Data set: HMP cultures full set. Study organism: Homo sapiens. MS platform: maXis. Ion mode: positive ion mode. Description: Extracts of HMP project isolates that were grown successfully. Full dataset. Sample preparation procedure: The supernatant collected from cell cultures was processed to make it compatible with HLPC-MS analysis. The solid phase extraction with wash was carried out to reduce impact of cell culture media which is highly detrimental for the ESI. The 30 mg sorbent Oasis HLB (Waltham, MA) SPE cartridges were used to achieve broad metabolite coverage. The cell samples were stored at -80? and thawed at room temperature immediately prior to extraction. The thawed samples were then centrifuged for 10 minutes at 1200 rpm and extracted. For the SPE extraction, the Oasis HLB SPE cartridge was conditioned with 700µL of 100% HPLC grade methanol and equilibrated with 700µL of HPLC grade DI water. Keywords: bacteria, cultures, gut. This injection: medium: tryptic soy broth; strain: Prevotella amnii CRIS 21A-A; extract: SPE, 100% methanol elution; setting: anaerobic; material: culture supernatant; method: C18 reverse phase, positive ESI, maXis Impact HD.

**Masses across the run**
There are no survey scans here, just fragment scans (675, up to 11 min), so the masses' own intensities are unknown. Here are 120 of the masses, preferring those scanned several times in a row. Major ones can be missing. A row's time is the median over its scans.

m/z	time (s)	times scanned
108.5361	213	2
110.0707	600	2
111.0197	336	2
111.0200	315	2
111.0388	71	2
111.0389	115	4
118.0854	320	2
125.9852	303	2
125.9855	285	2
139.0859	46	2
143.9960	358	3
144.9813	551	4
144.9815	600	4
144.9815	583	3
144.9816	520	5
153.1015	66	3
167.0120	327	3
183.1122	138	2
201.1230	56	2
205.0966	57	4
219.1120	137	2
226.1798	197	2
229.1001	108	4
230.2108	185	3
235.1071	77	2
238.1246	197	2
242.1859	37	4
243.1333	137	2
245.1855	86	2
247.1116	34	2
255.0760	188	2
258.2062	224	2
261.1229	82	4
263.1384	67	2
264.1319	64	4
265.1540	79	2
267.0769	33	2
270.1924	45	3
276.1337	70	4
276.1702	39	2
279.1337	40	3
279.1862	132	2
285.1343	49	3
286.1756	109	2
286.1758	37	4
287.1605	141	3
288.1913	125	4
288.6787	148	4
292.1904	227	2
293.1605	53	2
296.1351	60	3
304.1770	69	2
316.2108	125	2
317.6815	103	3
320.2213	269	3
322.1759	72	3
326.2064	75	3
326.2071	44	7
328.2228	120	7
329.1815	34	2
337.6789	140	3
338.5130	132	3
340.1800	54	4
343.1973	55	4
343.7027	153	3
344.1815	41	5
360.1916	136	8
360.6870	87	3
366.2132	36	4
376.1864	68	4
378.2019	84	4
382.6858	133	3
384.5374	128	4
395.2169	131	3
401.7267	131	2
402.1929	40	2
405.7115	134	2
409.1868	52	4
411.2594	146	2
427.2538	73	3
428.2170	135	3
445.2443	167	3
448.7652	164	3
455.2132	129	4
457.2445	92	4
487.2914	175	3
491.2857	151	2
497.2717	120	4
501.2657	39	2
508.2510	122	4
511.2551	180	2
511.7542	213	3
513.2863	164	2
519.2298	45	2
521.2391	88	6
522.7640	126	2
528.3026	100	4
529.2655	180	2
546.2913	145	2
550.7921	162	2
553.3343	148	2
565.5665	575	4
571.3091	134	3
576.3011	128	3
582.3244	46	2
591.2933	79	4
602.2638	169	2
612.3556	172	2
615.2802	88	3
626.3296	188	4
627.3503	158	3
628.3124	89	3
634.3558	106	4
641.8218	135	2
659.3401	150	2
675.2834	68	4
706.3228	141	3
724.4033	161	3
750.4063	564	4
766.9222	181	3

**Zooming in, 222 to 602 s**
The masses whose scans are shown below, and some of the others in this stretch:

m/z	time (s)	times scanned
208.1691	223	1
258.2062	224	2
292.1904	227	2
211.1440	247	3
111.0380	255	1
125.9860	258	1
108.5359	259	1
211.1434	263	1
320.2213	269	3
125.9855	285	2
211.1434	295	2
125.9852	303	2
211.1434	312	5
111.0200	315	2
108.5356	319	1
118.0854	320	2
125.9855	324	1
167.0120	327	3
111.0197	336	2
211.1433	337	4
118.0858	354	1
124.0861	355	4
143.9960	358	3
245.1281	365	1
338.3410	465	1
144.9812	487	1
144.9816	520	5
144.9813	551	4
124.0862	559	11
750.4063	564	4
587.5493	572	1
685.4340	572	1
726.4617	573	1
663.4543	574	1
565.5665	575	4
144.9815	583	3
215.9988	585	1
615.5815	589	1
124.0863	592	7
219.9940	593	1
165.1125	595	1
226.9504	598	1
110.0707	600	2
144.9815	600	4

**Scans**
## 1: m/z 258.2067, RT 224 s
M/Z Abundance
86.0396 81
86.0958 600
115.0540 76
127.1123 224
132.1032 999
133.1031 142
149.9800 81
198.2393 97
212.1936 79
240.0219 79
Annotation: The ion is C14H28NO3+. A better scan would help confirm this.

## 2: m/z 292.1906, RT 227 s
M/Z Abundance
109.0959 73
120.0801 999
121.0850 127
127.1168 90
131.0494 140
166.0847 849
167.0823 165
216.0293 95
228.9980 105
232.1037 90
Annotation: Likely Phe-C8:0, CCCCCCCC(=O)NC(Cc1ccccc1)C(=O)O or a close isomer (C17H25NO3, [M+H]+). Class: Carboxylic acids and derivatives. A better scan would help confirm this.
Chance of each structure for C17H25NO3 [M+H]+: Phe-C8:0, CCCCCCCC(=O)NC(Cc1ccccc1)C(=O)O: 38% | something else: 62%
Peaks: 166.0847 = C9H12NO2+ | 131.0494 = C9H7O+ | 120.0801 = C8H10N+

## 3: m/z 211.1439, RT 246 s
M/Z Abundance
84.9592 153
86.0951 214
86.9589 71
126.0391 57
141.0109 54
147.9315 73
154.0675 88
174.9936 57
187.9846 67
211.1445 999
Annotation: Ion C11H19N2O2+, likely [M+H]+ of C11H18N2O2; structure open.

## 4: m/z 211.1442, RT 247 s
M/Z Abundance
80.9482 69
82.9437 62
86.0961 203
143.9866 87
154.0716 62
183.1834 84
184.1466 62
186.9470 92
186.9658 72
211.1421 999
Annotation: Ion C11H19N2O2+, likely [M+H]+ of C11H18N2O2; structure open.

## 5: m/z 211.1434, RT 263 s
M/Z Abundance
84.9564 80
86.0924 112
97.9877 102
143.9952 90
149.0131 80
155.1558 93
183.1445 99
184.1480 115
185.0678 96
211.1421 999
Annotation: The ion is C11H19N2O2+. A better scan would help confirm this.

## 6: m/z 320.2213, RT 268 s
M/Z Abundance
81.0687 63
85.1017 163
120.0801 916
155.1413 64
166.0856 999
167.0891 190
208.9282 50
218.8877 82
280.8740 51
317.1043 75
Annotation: [M+H]+ of C19H29NO3; a weak lead is Phe-C10:0, CCCCCCCCCC(=O)NC(Cc1ccccc1)C(=O)O or something close to it. A better scan would help confirm this.
Chance of each structure for C19H29NO3 [M+H]+: Phe-C10:0, CCCCCCCCCC(=O)NC(Cc1ccccc1)C(=O)O: 39% | something else: 61%
Peaks: 166.0856 = C9H12NO2+ | 120.0801 = C8H10N+ | 85.1017 = C6H13+ | 81.0687 = C6H9+

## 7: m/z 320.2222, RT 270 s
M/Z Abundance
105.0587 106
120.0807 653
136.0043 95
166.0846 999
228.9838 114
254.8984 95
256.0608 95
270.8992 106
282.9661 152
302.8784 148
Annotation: Likely Phe-C10:0, CCCCCCCCCC(=O)NC(Cc1ccccc1)C(=O)O or a close isomer (C19H29NO3, [M+H]+). Class: Carboxylic acids and derivatives.
Chance of each structure for C19H29NO3 [M+H]+: Phe-C10:0, CCCCCCCCCC(=O)NC(Cc1ccccc1)C(=O)O: 43% | something else: 57%
Peaks: 166.0846 = C9H12NO2+ | 120.0807 = C8H10N+

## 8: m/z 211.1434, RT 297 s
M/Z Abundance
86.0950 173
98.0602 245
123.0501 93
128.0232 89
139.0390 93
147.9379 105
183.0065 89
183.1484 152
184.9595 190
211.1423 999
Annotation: Ion C11H19N2O2+, likely [M+H]+ of C11H18N2O2; structure open.

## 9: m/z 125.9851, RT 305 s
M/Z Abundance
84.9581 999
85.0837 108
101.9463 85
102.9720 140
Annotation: Reads as calcium adduct ion (CaC3H4NO2+). A better scan would help confirm this.

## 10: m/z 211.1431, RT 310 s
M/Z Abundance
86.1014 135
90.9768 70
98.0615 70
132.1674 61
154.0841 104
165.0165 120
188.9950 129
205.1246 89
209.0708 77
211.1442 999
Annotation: The ion is C11H19N2O2+. A better scan would help confirm this.

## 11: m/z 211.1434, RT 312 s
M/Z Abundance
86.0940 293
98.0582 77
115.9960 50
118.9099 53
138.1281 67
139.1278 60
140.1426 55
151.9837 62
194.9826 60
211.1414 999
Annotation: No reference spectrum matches. No confident formula. Small ions: 140.1426 C9H18N+, 138.1281 C9H16N+.

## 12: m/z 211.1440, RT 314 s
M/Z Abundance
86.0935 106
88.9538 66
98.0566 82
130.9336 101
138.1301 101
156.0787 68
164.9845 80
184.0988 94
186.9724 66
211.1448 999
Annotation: Ion formula probably C11H19N2O2+.

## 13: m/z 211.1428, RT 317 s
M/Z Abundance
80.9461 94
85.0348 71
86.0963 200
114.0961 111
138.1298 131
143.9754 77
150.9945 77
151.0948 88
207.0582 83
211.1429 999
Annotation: [M+H]+ of C11H18N2O2; a weak lead is Cyclo(proline-leucine), CC(C)CC1NC(=O)C2CCCN2C1=O or something close to it.

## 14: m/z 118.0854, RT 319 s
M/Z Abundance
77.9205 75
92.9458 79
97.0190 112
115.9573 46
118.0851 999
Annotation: Ion formula probably C5H12NO2+. A better scan would help confirm this.

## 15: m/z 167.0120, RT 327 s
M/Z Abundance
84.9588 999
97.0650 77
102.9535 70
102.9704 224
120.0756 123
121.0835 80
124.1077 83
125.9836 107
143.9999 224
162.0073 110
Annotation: Reads as calcium adduct ion (CaC5H7N2O2+).

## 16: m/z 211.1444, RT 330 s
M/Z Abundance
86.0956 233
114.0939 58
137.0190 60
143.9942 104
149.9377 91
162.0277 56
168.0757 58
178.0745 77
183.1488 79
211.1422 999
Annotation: Ion C11H19N2O2+, likely [M+H]+ of C11H18N2O2; structure open.

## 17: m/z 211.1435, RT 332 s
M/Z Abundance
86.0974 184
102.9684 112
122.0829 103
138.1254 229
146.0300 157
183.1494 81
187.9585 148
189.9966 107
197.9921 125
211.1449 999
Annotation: Ion C11H19N2O2+, likely [M+H]+ of C11H18N2O2; structure open.

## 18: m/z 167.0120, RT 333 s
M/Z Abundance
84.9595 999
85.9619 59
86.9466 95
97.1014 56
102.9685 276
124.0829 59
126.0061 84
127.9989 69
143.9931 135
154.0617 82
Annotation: Likely inorganic or metal-containing ion.

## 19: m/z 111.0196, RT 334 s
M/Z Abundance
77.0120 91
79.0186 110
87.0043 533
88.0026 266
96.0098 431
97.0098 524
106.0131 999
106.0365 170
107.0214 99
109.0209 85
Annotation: Ion formula probably C2H8O3P+. A better scan would help confirm this. Much of the strong signal is not assigned to this ion.

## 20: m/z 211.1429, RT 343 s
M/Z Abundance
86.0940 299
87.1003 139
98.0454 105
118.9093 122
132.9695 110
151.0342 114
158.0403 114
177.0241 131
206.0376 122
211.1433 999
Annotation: The ion is C11H19N2O2+. A better scan would help confirm this. Much of the strong signal is not assigned to this ion.

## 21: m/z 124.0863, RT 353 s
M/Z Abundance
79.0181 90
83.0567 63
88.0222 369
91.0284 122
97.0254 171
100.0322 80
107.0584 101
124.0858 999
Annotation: Ion formula probably C6H10N3+. A better scan would help confirm this.

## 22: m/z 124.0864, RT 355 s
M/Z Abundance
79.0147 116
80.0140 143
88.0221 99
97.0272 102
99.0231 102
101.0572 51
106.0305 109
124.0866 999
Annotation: Ion formula probably C6H10N3+. A better scan would help confirm this.

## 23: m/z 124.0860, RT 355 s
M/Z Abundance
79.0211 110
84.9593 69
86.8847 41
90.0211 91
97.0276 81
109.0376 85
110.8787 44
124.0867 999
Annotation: Ion formula probably C6H10N3+. A better scan would help confirm this.

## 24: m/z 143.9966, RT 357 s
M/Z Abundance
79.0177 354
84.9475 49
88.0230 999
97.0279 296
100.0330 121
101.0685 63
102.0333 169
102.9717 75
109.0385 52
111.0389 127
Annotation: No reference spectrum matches. No confident formula. Small ions: 79.0177 C5H3O+.

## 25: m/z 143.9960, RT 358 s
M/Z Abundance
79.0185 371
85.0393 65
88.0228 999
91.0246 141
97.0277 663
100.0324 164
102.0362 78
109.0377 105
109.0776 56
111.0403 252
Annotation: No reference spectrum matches. No confident formula. Small ions: 79.0185 C5H3O+.

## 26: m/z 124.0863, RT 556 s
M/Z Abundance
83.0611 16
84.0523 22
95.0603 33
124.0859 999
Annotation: The ion is C6H10N3+.
Peaks: 124.0859 = C6H10N3+ precursor | 95.0603 = C5H7N2+ | 83.0611 = C4H7N2+

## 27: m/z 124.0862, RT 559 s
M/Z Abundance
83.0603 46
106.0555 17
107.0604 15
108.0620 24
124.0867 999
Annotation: The ion is C6H10N3+.
Peaks: 124.0867 = C6H10N3+ precursor | 107.0604 = C6H7N2+ | 83.0603 = C4H7N2+

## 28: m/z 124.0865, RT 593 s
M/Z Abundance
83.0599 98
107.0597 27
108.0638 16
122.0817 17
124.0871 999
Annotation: The ion is C6H10N3+.
Peaks: 124.0871 = C6H10N3+ precursor | 107.0597 = C6H7N2+ | 83.0599 = C4H7N2+

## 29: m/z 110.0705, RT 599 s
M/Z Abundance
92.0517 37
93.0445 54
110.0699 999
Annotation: Ion C5H8N3+, likely [M+H]+ of C5H7N3; structure open.
Chance of each structure for C5H7N3 [M+H]+: 3,4-diaminopyridine, N=c1cc[nH]cc1N: 15% | 2,4-diaminopyridine, Nc1ccnc(N)c1: 6% | 5-imino-4-methylpyrrol-2-amine, CC1=CC(N)=NC1=N: 4% | something else: 75%
Peaks: 110.0699 = C5H8N3+ precursor | 93.0445 = C5H5N2+

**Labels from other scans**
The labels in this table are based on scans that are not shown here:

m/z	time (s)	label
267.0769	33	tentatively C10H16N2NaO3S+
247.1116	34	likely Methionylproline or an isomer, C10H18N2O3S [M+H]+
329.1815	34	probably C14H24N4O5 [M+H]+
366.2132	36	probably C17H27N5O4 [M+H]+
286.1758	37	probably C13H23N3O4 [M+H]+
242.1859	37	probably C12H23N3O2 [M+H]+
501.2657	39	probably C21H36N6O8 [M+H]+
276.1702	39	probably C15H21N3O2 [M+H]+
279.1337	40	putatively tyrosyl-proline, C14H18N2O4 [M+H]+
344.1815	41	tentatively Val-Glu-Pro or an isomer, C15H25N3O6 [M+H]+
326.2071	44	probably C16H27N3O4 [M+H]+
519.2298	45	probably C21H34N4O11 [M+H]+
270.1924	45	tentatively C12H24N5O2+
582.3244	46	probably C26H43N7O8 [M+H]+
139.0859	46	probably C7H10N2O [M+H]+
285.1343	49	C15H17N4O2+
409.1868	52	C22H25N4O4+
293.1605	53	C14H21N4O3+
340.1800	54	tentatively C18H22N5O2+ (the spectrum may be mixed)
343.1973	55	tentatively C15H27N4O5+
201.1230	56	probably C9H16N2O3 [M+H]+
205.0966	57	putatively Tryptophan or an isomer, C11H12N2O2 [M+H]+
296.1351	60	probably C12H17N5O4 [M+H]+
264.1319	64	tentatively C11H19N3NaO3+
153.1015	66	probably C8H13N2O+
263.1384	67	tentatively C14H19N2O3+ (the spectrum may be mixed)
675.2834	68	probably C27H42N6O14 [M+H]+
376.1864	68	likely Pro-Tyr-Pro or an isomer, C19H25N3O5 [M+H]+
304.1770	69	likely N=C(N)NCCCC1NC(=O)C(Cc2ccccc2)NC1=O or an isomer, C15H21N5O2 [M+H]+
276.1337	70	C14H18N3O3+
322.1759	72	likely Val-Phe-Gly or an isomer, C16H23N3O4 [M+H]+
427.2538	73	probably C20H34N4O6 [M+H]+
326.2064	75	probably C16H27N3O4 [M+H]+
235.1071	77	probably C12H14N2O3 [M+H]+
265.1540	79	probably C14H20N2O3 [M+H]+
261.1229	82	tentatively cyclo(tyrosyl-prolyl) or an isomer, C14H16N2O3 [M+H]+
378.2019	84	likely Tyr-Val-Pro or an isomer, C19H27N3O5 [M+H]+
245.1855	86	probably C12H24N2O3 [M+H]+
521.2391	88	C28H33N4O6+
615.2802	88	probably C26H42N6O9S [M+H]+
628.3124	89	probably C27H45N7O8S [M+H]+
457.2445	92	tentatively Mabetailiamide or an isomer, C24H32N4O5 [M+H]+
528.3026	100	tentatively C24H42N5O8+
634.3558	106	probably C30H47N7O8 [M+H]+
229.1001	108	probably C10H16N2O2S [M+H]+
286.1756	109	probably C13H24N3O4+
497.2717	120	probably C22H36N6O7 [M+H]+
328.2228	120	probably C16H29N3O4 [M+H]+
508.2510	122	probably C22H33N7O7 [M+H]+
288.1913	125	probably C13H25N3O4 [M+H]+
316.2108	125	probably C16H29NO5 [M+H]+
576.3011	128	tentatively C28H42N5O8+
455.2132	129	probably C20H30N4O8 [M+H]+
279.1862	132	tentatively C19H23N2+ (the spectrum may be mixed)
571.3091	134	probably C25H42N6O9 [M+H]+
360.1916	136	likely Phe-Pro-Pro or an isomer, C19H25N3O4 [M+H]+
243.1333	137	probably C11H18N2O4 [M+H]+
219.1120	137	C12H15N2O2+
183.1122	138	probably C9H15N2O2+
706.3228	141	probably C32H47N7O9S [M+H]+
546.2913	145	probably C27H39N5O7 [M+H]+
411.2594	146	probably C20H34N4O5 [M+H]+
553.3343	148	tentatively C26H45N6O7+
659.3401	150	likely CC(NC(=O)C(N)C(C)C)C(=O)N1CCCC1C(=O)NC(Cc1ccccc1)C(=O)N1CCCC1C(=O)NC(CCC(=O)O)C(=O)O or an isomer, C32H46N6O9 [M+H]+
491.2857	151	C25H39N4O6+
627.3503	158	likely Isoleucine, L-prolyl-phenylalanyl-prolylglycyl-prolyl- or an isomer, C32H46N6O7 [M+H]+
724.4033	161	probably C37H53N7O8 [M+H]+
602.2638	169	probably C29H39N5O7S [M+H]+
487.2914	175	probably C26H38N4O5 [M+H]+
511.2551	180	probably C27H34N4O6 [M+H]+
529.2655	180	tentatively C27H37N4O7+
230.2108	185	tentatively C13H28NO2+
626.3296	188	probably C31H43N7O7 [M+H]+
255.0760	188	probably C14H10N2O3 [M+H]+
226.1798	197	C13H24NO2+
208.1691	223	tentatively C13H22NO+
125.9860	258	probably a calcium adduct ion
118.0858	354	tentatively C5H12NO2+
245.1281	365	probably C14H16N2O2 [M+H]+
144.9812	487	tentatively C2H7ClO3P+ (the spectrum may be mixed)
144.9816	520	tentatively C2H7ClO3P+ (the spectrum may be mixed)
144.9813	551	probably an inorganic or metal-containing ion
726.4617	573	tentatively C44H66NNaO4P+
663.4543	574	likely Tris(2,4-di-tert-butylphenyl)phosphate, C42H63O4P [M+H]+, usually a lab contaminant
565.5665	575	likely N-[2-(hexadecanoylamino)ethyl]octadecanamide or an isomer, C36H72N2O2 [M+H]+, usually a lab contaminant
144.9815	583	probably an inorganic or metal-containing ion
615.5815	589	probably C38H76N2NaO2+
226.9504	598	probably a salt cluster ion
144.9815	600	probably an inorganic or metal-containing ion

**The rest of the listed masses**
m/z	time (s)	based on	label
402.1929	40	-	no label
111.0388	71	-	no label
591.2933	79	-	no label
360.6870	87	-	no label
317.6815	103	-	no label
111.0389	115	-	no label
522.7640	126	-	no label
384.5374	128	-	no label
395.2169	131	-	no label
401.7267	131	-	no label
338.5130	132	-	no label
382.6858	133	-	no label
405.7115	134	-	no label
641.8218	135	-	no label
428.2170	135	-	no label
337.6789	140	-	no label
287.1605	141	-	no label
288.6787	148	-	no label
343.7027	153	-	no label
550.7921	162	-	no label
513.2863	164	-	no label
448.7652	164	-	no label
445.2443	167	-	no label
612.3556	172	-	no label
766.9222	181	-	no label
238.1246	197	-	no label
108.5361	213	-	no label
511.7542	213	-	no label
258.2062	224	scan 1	probably C14H28NO3+
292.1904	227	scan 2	likely Phe-C8:0 or an isomer, C17H25NO3 [M+H]+
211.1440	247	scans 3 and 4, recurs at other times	probably C11H18N2O2 [M+H]+ (perhaps background, or a peak's tail)
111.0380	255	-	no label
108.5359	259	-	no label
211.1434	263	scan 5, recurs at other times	probably C11H19N2O2+ (perhaps background, or a peak's tail)
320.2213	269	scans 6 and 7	likely Phe-C10:0 or an isomer, C19H29NO3 [M+H]+
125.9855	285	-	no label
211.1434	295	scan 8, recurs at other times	probably C11H18N2O2 [M+H]+ (perhaps background, or a peak's tail)
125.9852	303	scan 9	probably a calcium adduct ion
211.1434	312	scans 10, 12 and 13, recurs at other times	tentatively Cyclo(proline-leucine) or an isomer, C11H18N2O2 [M+H]+ (perhaps background, or a peak's tail)
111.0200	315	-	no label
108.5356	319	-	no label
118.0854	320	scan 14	tentatively C5H12NO2+
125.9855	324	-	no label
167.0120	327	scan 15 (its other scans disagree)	probably a calcium adduct ion
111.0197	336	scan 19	tentatively C2H8O3P+ (the spectrum may be mixed)
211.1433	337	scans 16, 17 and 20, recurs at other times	probably C11H18N2O2 [M+H]+ (perhaps background, or a peak's tail)
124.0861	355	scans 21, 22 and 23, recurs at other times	tentatively C6H10N3+ (perhaps background, or a peak's tail)
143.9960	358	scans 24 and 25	no label
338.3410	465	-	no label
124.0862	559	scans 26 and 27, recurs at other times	C6H10N3+ (perhaps background, or a peak's tail)
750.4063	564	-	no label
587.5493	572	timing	probably [M+Na]+ of the molecule that gives 565.5665 (likely N-[2-(hexadecanoylamino)ethyl]octadecanamide or an isomer), usually a lab contaminant
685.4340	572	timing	probably [M+Na]+ of the molecule that gives 663.4543 (likely Tris(2,4-di-tert-butylphenyl)phosphate), usually a lab contaminant
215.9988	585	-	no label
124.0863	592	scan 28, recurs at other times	C6H10N3+ (perhaps background, or a peak's tail)
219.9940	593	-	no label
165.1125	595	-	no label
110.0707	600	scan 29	probably C5H7N3 [M+H]+

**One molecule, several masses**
- At 574 s, 2 masses probably come from one molecule, likely Tris(2,4-di-tert-butylphenyl)phosphate (C42H63O4P), usually a lab contaminant: 663.4543 [M+H]+ and 685.4340 [M+Na]+.
- At 575 s, 2 masses probably come from one molecule, likely N-[2-(hexadecanoylamino)ethyl]octadecanamide or an isomer (C36H72N2O2), usually a lab contaminant: 565.5665 [M+H]+ and 587.5493 [M+Na]+.